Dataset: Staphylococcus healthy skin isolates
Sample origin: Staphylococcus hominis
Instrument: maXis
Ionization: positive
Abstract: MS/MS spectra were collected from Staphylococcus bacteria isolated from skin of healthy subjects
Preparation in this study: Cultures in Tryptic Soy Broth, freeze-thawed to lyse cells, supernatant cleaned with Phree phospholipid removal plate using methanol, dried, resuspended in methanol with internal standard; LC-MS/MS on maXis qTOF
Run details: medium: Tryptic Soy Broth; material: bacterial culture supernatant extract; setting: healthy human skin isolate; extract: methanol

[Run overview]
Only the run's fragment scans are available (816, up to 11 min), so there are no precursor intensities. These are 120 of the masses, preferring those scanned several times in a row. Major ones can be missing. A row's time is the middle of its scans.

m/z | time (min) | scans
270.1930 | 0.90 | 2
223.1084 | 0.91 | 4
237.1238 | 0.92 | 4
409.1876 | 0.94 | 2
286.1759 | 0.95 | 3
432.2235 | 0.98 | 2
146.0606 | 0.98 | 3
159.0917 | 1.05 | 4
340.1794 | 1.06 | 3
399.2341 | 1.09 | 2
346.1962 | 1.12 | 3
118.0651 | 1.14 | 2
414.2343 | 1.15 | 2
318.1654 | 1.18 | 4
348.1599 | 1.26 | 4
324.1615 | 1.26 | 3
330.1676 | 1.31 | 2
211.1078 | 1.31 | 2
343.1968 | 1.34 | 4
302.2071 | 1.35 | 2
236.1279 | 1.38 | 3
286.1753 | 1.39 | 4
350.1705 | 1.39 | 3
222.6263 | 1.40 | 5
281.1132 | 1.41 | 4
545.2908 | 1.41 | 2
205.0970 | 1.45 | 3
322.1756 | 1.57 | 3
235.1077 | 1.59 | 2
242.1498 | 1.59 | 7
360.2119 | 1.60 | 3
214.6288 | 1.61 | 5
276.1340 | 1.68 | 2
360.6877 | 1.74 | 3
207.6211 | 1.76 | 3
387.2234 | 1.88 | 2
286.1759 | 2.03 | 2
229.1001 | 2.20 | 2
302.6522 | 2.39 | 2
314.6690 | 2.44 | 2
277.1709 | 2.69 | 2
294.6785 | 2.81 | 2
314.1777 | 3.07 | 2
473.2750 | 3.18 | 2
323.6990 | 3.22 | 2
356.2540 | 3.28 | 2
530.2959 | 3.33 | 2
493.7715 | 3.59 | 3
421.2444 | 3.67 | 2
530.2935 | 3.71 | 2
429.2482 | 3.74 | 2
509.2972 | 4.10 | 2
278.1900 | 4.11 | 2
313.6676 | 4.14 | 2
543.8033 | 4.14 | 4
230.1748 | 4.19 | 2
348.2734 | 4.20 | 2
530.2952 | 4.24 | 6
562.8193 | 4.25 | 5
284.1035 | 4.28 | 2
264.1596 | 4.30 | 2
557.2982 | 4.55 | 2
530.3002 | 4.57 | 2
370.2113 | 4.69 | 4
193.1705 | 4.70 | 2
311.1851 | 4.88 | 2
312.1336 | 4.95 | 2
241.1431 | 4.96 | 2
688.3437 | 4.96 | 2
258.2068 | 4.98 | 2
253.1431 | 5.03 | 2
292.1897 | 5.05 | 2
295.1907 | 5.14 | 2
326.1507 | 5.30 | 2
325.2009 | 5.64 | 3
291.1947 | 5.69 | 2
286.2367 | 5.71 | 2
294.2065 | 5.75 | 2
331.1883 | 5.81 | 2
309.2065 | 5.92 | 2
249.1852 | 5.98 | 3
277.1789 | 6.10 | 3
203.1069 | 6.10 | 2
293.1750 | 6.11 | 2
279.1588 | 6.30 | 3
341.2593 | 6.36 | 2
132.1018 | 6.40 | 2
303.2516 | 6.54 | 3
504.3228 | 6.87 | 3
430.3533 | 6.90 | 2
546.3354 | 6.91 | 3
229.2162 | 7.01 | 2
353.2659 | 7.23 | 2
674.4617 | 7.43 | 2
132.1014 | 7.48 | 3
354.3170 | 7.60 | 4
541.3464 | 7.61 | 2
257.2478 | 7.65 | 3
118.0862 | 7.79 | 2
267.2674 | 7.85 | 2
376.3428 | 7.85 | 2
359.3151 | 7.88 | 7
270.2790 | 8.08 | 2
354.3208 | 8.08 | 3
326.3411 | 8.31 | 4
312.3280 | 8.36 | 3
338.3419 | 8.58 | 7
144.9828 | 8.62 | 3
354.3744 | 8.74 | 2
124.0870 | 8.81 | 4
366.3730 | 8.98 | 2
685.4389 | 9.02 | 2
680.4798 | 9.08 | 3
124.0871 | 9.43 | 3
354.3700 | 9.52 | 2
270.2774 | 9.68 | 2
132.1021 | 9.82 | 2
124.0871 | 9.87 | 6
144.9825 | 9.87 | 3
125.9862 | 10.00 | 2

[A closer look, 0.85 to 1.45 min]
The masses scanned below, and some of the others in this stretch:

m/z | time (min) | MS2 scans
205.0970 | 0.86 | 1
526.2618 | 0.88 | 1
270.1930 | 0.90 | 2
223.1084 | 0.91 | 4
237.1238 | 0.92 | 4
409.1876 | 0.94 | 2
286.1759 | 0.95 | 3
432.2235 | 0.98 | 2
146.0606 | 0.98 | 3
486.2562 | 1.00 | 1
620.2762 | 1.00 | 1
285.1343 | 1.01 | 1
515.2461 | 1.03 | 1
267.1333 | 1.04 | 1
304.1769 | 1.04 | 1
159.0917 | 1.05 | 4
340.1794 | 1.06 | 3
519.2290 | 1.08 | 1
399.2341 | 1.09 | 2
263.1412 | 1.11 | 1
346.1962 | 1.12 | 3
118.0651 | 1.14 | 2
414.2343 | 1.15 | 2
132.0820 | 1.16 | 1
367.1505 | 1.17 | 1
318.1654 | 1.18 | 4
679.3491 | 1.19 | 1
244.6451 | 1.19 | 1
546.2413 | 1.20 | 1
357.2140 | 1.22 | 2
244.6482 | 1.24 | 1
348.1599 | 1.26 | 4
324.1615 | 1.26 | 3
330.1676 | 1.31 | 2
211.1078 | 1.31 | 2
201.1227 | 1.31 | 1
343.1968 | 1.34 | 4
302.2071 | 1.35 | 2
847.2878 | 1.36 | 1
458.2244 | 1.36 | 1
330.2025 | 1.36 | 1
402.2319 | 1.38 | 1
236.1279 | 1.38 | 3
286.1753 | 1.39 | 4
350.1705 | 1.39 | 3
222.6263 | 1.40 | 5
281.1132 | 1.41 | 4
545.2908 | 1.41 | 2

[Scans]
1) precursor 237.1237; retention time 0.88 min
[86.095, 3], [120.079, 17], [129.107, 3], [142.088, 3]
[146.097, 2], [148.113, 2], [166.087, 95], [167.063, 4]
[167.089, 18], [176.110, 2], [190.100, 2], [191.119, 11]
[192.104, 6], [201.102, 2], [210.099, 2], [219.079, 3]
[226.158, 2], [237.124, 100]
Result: C12H17N2O3+; most likely C12H16N2O3 as [M+H]+. No structure assigned. This scan alone may not settle the call. Estimated probability 0.86.
Peak formulas, by exact mass:
  237.124 = precursor
  192.104 = C11H14NO2+ (loss of CH3NO)
  191.119 = C11H15N2O+ (loss of CH2O2)
  166.087 = C9H12NO2+ (loss of C3H5NO)
  120.079 = C8H10N+
Possible structures for C12H16N2O3 [M+H]+ (probability):
  0.21 Ala-phe, CC(N)C(=O)NC(Cc1ccccc1)C(=O)O
  0.04 beta-Ala-Phe, NCCC(=O)NC(Cc1ccccc1)C(=O)O
  0.75 not listed

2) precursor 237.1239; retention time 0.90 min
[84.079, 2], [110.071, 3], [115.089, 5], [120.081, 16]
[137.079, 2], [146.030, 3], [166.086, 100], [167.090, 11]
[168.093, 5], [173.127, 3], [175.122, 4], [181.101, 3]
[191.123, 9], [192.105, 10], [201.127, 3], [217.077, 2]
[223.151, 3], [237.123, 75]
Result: Tentatively Ala-phe, CC(N)C(=O)NC(Cc1ccccc1)C(=O)O or a related isomer (C12H16N2O3, [M+H]+). Estimated probability 0.58.
Peak formulas, by exact mass:
  237.123 = precursor
  166.086 = C9H12NO2+ (loss of C3H5NO)
  120.081 = C8H10N+
Possible structures for C12H16N2O3 [M+H]+ (probability):
  0.43 Ala-phe, CC(N)C(=O)NC(Cc1ccccc1)C(=O)O
  0.11 beta-Ala-Phe, NCCC(=O)NC(Cc1ccccc1)C(=O)O
  0.46 not listed

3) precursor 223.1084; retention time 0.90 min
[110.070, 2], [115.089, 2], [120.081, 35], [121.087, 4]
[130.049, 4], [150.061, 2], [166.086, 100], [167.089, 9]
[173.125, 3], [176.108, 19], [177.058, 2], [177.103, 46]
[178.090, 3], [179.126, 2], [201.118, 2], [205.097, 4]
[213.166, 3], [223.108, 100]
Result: Likely Glycyl-phenylalanine, NCC(=O)NC(Cc1ccccc1)C(=O)O or a close isomer (C11H14N2O3, [M+H]+). Estimated probability 0.89.
Peak formulas, by exact mass:
  223.108 = precursor
  205.097 = C11H13N2O2+ (loss of H2O)
  177.103 = C10H13N2O+ (loss of CH2O2)
  166.086 = C9H12NO2+ (loss of C2H3NO)
  130.049 = C5H8NO3+ (loss of C6H7N)
  120.081 = C8H10N+

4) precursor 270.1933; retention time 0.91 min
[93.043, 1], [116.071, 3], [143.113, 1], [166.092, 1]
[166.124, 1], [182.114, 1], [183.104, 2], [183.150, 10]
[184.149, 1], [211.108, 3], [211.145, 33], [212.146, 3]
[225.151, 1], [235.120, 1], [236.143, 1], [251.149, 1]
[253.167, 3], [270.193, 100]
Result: Best ion formula, uncertain: C12H24N5O2+. This scan alone may not settle the call. Estimated probability 0.71.
Peak formulas, by exact mass:
  270.193 = precursor
  253.167 = C12H21N4O2+ (loss of NH3)
  211.145 = C11H19N2O2+ (loss of CH5N3)
  183.150 = C10H19N2O+ (loss of C2H5N3O)
  116.071 = C5H10NO2+
Possible structures for C12H23N5O2 [M+H]+ (probability):
  0.24 cyclo(L-Leu-Arg), CC(C)CC1NC(=O)C(CCCNC(=N)N)NC1=O
  0.03 CCC(C)C1NC(=O)C(CCCNC(=N)N)NC1=O (in silico)
  0.73 not listed

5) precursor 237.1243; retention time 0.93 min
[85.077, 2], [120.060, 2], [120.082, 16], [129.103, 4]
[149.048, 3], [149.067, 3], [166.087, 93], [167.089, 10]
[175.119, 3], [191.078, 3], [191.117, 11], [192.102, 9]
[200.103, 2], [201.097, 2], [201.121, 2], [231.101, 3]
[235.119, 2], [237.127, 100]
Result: Neutral losses: CH3NO to 192.102. Formula candidates: C12H17N2O3+ 0.69. The first would be C12H16N2O3 as [M+H]+. Assuming C12H17N2O3+: fragment formulas: 192.102 C11H14NO2+, 191.117 C11H15N2O+, 166.087 C9H12NO2+, 129.103 C6H13N2O+, 120.082 C8H10N+. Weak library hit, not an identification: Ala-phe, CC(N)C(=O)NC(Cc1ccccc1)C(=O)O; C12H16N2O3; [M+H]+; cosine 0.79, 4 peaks.

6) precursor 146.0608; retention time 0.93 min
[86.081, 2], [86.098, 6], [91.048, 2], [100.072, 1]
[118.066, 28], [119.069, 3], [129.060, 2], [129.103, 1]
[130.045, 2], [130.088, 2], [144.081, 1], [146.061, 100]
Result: Best ion formula, uncertain: C9H8NO+. This scan alone may not settle the call. Estimated probability 0.89.
Peak formulas, by exact mass:
  146.061 = precursor
  118.066 = C8H8N+ (loss of CO)

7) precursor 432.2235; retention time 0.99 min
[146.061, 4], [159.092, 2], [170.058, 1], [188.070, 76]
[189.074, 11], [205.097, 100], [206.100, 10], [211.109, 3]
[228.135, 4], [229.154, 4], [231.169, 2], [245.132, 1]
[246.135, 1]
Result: Tentatively CC(C)CC(NC(=O)C(N)CC(N)=O)C(=O)NC(Cc1c[nH]c2ccccc12)C(=O)O or a related isomer (C21H29N5O5, [M+H]+). Estimated probability 0.52.
Peak formulas, by exact mass:
  228.135 = C10H18N3O3+
  205.097 = C11H13N2O2+
  188.070 = C11H10NO2+
Possible structures for C21H29N5O5 [M+H]+ (probability):
  0.23 CC(C)CC(NC(=O)C(N)CC(N)=O)C(=O)NC(Cc1c[nH]c2ccccc12)C(=O)O
  0.07 CCC(C)C(NC(=O)C(N)CC(N)=O)C(=O)NC(Cc1c[nH]c2ccccc12)C(=O)O
  0.70 not listed

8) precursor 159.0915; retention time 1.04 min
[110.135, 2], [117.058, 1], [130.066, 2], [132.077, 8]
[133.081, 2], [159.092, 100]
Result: The ion is C10H11N2+. This scan alone may not settle the call.

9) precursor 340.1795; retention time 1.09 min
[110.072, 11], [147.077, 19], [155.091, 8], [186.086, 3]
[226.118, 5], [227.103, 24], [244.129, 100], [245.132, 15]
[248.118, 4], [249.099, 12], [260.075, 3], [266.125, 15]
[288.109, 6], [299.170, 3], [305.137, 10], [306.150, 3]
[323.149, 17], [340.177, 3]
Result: Tentatively Alogliptin, Cn1c(=O)cc(N2CCCC(N)C2)n(Cc2ccccc2C#N)c1=O or a related isomer (C18H21N5O2, [M+H]+). This scan alone may not settle the call. Estimated probability 0.56.
Peak formulas, by exact mass:
  340.177 = precursor
  323.149 = C18H19N4O2+ (loss of NH3)
  305.137 = C18H17N4O+ (loss of H2O + NH3)
  155.091 = C6H11N4O+
  110.072 = C5H8N3+
Possible structures for C18H21N5O2 [M+H]+ (probability):
  0.31 Alogliptin, Cn1c(=O)cc(N2CCCC(N)C2)n(Cc2ccccc2C#N)c1=O
  0.69 not listed

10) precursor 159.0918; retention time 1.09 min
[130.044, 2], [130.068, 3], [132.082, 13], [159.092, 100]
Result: Best ion formula, uncertain: C10H11N2+. Estimated probability 0.67.
Peak formulas, by exact mass:
  159.092 = precursor
  132.082 = C9H10N+ (loss of HCN)
Possible structures for C10H10N2 [M+H]+ (probability):
  0.37 6-methyl-5,7-dihydrocyclopenta[b]pyridine-6-carbonitrile, CC1(C#N)Cc2cccnc2C1
  0.03 5,6,7,8-tetrahydroquinoline-5-carbonitrile, N#CC1CCCc2ncccc21
  0.03 2-(3,3a-dihydrocyclopenta[b]pyrrol-4-yl)propanenitrile, CC(C#N)C1=CC=C2N=CCC21
  0.57 not listed

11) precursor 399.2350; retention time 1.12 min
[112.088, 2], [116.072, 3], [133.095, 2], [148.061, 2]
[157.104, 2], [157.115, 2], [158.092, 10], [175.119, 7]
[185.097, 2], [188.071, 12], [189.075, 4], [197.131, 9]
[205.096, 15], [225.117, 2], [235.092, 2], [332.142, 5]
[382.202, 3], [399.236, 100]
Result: By mass alone: 133.095 C5H13N2O2+, 116.072 C5H10NO2+. No confident formula. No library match.

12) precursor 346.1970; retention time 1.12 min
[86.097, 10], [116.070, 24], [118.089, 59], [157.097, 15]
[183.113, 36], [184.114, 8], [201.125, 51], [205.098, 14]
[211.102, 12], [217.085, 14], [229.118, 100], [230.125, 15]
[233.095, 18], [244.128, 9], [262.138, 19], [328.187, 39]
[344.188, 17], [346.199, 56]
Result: Tentatively Glu-Val-Val, CC(C)C(NC(=O)C(NC(=O)C(N)CCC(=O)O)C(C)C)C(=O)O or a related isomer (C15H27N3O6, [M+H]+). Estimated probability 0.50.
Peak formulas, by exact mass:
  346.199 = precursor
  328.187 = C15H26N3O5+ (loss of H2O)
  262.138 = C10H20N3O5+ (loss of C5H8O)
  244.128 = C10H18N3O4+
  229.118 = C10H17N2O4+
  217.085 = C13H13O3+
  183.113 = C9H15N2O2+
  157.097 = C7H13N2O2+
  116.070 = C5H10NO2+
  86.097 = C5H12N+
Possible structures for C15H27N3O6 [M+H]+ (probability):
  0.36 Glu-Val-Val, CC(C)C(NC(=O)C(NC(=O)C(N)CCC(=O)O)C(C)C)C(=O)O
  0.64 not listed

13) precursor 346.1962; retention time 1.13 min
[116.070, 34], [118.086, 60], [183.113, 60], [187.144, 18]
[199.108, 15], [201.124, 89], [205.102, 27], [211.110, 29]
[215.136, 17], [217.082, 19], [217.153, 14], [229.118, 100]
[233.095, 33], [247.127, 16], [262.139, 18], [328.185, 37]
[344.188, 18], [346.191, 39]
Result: Tentatively Glu-Val-Val, CC(C)C(NC(=O)C(NC(=O)C(N)CCC(=O)O)C(C)C)C(=O)O or a related isomer (C15H27N3O6, [M+H]+). Estimated probability 0.50.
Peak formulas, by exact mass:
  328.185 = C15H26N3O5+ (loss of H2O)
  262.139 = C10H20N3O5+ (loss of C5H8O)
  247.127 = C10H19N2O5+ (loss of C5H9NO)
  229.118 = C10H17N2O4+
  217.153 = C10H21N2O3+
  217.082 = C8H13N2O5+
  201.124 = C9H17N2O3+
  199.108 = C9H15N2O3+
  187.144 = C9H19N2O2+
  183.113 = C9H15N2O2+
  118.086 = C5H12NO2+
  116.070 = C5H10NO2+
Possible structures for C15H27N3O6 [M+H]+ (probability):
  0.36 Glu-Val-Val, CC(C)C(NC(=O)C(NC(=O)C(N)CCC(=O)O)C(C)C)C(=O)O
  0.64 not listed

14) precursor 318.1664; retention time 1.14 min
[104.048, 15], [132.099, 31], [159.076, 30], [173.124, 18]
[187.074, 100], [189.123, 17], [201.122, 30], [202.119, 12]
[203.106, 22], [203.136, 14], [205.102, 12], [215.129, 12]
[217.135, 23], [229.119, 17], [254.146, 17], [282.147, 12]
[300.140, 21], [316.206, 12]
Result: Best ion formula, uncertain: C13H24N3O6+. This scan alone may not settle the call. Estimated probability 0.64.
Peak formulas, by exact mass:
  282.147 = C13H20N3O4+ (loss of 2 H2O)
  229.119 = C10H17N2O4+ (loss of C3H7NO2)
  215.129 = C11H19O4+
  202.119 = C8H16N3O3+
  201.122 = C9H17N2O3+
  189.123 = C8H17N2O3+
  159.076 = C6H11N2O3+
  104.048 = C7H6N+
Possible structures for C13H23N3O6 [M+H]+ (probability):
  0.09 Glu-Gly-Ile, CCC(C)C(NC(=O)CNC(=O)C(N)CCC(=O)O)C(=O)O
  0.03 Glu-Gly-Leu, CC(C)CC(NC(=O)CNC(=O)C(N)CCC(=O)O)C(=O)O
  0.88 not listed

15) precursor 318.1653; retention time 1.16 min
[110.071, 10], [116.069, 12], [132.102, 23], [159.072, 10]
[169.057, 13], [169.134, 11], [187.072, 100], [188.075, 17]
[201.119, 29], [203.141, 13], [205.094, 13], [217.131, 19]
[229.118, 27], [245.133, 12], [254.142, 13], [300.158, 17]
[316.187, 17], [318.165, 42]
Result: Best ion formula, uncertain: C13H24N3O6+. This scan alone may not settle the call. Estimated probability 0.69.
Peak formulas, by exact mass:
  318.165 = precursor
  300.158 = C13H22N3O5+ (loss of H2O)
  229.118 = C10H17N2O4+ (loss of C3H7NO2)
  187.072 = C7H11N2O4+
  169.134 = C9H17N2O+
  132.102 = C6H14NO2+
  116.069 = C5H10NO2+
  110.071 = C5H8N3+
Possible structures for C13H23N3O6 [M+H]+ (probability):
  0.11 Glu-Gly-Ile, CCC(C)C(NC(=O)CNC(=O)C(N)CCC(=O)O)C(=O)O
  0.03 Glu-Gly-Leu, CC(C)CC(NC(=O)CNC(=O)C(N)CCC(=O)O)C(=O)O
  0.86 not listed

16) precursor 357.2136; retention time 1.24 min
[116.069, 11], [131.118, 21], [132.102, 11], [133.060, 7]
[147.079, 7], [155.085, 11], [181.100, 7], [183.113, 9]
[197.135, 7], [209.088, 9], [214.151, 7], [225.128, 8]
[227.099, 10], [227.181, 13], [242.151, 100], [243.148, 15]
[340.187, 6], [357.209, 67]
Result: By mass alone: 116.069 C5H10NO2+. Formula candidates: C21H29N2O3+ 0.39. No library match.

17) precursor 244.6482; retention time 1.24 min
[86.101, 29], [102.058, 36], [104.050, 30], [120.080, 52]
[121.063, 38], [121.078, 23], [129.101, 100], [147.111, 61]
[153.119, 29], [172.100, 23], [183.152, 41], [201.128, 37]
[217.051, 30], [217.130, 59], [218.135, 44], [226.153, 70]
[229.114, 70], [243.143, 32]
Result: No confident formula. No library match.

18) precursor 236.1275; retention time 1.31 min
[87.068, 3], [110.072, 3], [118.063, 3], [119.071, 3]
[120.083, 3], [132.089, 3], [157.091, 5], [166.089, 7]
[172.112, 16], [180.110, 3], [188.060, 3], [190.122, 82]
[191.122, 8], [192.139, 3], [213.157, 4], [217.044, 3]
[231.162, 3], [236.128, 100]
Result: C13H18NO3+; most likely C13H17NO3 as [M+H]+. No structure assigned. This scan alone may not settle the call. Estimated probability 0.93.
Peak formulas, by exact mass:
  236.128 = precursor
  190.122 = C12H16NO+ (loss of CH2O2)
  172.112 = C12H14N+ (loss of CH2O2 + H2O)
Possible structures for C13H17NO3 [M+H]+ (probability):
  0.17 CC(=O)C(C)NC(Cc1ccccc1)C(=O)O (in silico)
  0.83 not listed

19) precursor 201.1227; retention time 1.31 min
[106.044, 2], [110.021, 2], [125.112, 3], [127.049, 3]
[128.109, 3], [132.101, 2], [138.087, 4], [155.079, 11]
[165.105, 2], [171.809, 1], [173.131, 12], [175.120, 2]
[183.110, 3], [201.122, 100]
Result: The ion is C9H17N2O3+. This scan alone may not settle the call.

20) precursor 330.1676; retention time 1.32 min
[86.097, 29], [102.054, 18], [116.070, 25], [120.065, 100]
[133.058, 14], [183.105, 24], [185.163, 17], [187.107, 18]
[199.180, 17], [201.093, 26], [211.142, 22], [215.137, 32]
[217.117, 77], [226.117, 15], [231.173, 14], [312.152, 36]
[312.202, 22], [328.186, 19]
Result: Best ion formula, uncertain: C19H24NO4+. This scan alone may not settle the call.

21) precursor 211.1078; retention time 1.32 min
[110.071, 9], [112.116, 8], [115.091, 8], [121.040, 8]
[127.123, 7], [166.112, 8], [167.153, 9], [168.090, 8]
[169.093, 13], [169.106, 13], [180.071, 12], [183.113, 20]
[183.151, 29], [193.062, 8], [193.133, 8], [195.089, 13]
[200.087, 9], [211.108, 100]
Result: Best ion formula, uncertain: C10H15N2O3+. This scan alone may not settle the call.

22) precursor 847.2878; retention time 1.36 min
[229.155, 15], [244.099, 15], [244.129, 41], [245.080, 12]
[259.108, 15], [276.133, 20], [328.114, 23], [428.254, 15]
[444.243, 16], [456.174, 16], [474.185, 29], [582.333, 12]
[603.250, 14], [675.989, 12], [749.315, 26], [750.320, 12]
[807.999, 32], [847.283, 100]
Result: Neutral losses: H3PO4 to 749.315. No confident formula. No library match.

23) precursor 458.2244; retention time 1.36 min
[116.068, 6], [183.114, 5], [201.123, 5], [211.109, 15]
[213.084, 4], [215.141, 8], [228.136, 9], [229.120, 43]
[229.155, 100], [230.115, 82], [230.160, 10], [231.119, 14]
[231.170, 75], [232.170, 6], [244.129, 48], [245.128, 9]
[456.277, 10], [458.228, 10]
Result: C19H32N5O8+; most likely C19H31N5O8 as [M+H]+. No structure assigned. Estimated probability 0.78.
Peak formulas, by exact mass:
  458.228 = precursor
  245.128 = C14H17N2O2+
  244.129 = C10H18N3O4+
  232.170 = C15H22NO+
  231.170 = C11H23N2O3+
  229.155 = C11H21N2O3+
  213.084 = C4H13N4O6+
  201.123 = C9H17N2O3+
  183.114 = C9H15N2O2+
Possible structures for C19H31N5O8 [M+H]+ (probability):
  0.16 CC(C)C(NC(=O)C(N)CCC(=O)O)C(=O)N1CCCC1C(=O)NC(CC(N)=O)C(=O)O (in silico)
  0.84 not listed

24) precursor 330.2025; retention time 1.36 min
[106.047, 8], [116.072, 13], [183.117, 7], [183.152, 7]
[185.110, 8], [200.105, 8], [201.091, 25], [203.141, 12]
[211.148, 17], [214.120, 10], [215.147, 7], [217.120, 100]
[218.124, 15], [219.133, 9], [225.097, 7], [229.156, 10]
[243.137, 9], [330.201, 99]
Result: C15H28N3O5+; most likely C15H27N3O5 as [M+H]+. No structure assigned. This scan alone may not settle the call. Estimated probability 0.87.
Peak formulas, by exact mass:
  330.201 = precursor
  229.156 = C11H21N2O3+
  219.133 = C9H19N2O4+
  201.091 = C13H13O2+
  200.105 = C13H14NO+
  183.117 = C14H15+
  116.072 = C5H10NO2+
Possible structures for C15H27N3O5 [M+H]+ (probability):
  0.16 Ile-Pro-Thr, CCC(C)C(N)C(=O)N1CCCC1C(=O)NC(C(=O)O)C(C)O
  0.05 Leu-Pro-Thr, CC(C)CC(N)C(=O)N1CCCC1C(=O)NC(C(=O)O)C(C)O
  0.03 Ile-Thr-Pro, CCC(C)C(N)C(=O)NC(C(=O)N1CCCC1C(=O)O)C(C)O
  0.76 not listed

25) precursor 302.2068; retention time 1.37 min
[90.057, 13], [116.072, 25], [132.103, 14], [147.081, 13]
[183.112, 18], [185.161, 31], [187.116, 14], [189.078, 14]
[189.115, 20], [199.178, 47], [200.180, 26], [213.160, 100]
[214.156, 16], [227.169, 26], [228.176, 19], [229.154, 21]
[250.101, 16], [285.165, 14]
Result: By mass alone: 116.072 C5H10NO2+, 90.057 C3H8NO2+. No confident formula. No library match.

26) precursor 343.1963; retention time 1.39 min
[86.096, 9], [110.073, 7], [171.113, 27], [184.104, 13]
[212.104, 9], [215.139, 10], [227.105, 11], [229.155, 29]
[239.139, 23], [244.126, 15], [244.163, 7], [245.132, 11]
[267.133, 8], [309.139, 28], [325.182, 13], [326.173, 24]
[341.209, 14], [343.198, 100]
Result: Best ion formula, uncertain: C15H27N4O5+. This scan alone may not settle the call. Estimated probability 0.74.
Peak formulas, by exact mass:
  343.198 = precursor
  326.173 = C15H24N3O5+ (loss of NH3)
  267.133 = C13H19N2O4+ (loss of C2H8N2O)
  244.163 = C11H22N3O3+ (loss of C4H5NO2)
  239.139 = C12H19N2O3+
  229.155 = C11H21N2O3+
  215.139 = C10H19N2O3+
  171.113 = C8H15N2O2+
  86.096 = C5H12N+

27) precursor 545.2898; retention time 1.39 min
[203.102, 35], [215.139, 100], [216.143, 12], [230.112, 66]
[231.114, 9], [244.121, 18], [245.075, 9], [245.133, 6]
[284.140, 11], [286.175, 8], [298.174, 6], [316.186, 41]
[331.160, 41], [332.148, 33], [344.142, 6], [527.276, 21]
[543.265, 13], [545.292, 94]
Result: C23H41N6O9+; most likely C23H40N6O9 as [M+H]+. No structure assigned. This scan alone may not settle the call. Estimated probability 0.90.
Peak formulas, by exact mass:
  545.292 = precursor
  527.276 = C23H39N6O8+ (loss of H2O)
  332.148 = C13H22N3O7+
  244.121 = C12H14N5O+
  230.112 = C9H16N3O4+
  215.139 = C10H19N2O3+

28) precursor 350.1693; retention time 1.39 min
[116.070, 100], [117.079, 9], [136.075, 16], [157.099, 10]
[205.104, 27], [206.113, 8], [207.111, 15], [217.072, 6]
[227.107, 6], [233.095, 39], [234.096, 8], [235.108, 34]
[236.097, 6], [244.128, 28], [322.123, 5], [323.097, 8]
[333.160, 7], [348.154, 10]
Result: C17H24N3O5+; most likely C17H23N3O5 as [M+H]+. No structure assigned. This scan alone may not settle the call. Estimated probability 0.80.
Peak formulas, by exact mass:
  244.128 = C10H18N3O4+
  235.108 = C12H15N2O3+
  227.107 = C15H15O2+
  207.111 = C11H15N2O2+
  206.113 = C7H16N3O4+
  157.099 = C12H13+
  136.075 = C8H10NO+
  116.070 = C5H10NO2+
Possible structures for C17H23N3O5 [M+H]+ (probability):
  0.17 Tyr-Ala-Pro, CC(NC(=O)C(N)Cc1ccc(O)cc1)C(=O)N1CCCC1C(=O)O
  0.03 Ala-Tyr-Pro, CC(N)C(=O)NC(Cc1ccc(O)cc1)C(=O)N1CCCC1C(=O)O
  0.80 not listed

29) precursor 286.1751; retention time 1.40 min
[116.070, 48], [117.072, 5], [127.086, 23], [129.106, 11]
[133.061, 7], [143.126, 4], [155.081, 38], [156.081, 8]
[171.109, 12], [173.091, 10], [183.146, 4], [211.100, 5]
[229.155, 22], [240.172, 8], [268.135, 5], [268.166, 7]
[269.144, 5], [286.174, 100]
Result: C13H24N3O4+; most likely C13H23N3O4 as [M+H]+. No structure assigned. Estimated probability 0.83.
Peak formulas, by exact mass:
  286.174 = precursor
  268.166 = C13H22N3O3+ (loss of H2O)
  240.172 = C12H22N3O2+ (loss of CH2O2)
  229.155 = C11H21N2O3+ (loss of C2H3NO)
  173.091 = C7H13N2O3+
  155.081 = C7H11N2O2+
  133.061 = C4H9N2O3+
  127.086 = C6H11N2O+
  116.070 = C5H10NO2+
Possible structures for C13H23N3O4 [M+H]+ (probability):
  0.14 Gly-Pro-Leu, CC(C)CC(NC(=O)C1CCCN1C(=O)CN)C(=O)O
  0.11 CC(C)CC(N)C(=O)NCC(=O)N1CCCC1C(=O)O
  0.07 Ile-Gly-Pro, CCC(C)C(N)C(=O)NCC(=O)N1CCCC1C(=O)O
  0.05 Gly-Pro-Ile, CCC(C)C(NC(=O)C1CCCN1C(=O)CN)C(=O)O
  0.03 NCCCCCC(=O)NCC(=O)N1CCCC1C(=O)O
  0.60 not listed

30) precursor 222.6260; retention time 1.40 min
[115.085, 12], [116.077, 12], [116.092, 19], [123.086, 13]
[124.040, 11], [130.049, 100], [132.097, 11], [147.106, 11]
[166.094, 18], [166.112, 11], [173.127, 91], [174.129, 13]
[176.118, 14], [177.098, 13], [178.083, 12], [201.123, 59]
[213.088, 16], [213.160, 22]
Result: No confident formula. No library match.

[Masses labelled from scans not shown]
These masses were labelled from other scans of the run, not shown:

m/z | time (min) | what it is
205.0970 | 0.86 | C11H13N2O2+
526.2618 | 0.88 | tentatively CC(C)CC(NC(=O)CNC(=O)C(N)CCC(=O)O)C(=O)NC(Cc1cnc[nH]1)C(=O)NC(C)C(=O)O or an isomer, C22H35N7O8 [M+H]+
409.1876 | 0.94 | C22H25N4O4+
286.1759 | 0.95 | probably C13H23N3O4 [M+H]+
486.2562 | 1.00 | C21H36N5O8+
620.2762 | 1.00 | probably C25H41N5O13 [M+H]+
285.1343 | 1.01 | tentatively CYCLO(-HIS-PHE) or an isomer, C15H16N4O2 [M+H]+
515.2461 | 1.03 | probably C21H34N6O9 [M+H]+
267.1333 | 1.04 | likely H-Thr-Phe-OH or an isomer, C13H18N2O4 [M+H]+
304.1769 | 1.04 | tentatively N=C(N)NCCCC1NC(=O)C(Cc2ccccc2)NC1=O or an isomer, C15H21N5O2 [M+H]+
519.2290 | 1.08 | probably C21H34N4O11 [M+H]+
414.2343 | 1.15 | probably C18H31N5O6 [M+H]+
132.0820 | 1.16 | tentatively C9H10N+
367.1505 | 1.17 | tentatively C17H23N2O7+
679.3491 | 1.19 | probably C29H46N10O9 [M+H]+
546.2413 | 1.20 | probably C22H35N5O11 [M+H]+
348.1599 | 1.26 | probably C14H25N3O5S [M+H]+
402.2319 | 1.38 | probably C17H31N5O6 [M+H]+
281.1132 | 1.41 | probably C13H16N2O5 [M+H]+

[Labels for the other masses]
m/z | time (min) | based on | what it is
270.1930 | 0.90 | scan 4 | tentatively C12H24N5O2+
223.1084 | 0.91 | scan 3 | likely Glycyl-phenylalanine or an isomer, C11H14N2O3 [M+H]+
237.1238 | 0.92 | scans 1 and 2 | tentatively Ala-phe or an isomer, C12H16N2O3 [M+H]+
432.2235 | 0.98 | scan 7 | tentatively CC(C)CC(NC(=O)C(N)CC(N)=O)C(=O)NC(Cc1c[nH]c2ccccc12)C(=O)O or an isomer, C21H29N5O5 [M+H]+
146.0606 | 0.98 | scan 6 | tentatively C9H8NO+
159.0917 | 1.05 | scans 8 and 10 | probably C10H11N2+
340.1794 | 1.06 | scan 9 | tentatively Alogliptin or an isomer, C18H21N5O2 [M+H]+
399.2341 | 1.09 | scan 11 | unknown
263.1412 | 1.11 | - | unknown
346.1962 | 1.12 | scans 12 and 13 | tentatively Glu-Val-Val or an isomer, C15H27N3O6 [M+H]+
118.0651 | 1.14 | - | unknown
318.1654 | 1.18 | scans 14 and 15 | tentatively C13H24N3O6+
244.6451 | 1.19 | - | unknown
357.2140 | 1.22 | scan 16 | unknown
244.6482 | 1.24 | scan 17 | unknown
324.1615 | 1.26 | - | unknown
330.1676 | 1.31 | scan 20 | tentatively C19H24NO4+
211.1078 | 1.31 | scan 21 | tentatively C10H15N2O3+
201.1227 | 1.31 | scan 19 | probably C9H17N2O3+
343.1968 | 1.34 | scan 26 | tentatively C15H27N4O5+
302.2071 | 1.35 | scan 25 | unknown
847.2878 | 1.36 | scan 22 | unknown
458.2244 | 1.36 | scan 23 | probably C19H31N5O8 [M+H]+
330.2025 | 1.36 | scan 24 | probably C15H27N3O5 [M+H]+
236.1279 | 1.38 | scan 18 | probably C13H17NO3 [M+H]+
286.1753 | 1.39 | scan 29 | probably C13H23N3O4 [M+H]+
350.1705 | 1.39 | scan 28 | probably C17H23N3O5 [M+H]+
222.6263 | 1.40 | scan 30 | unknown
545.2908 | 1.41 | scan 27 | probably C23H40N6O9 [M+H]+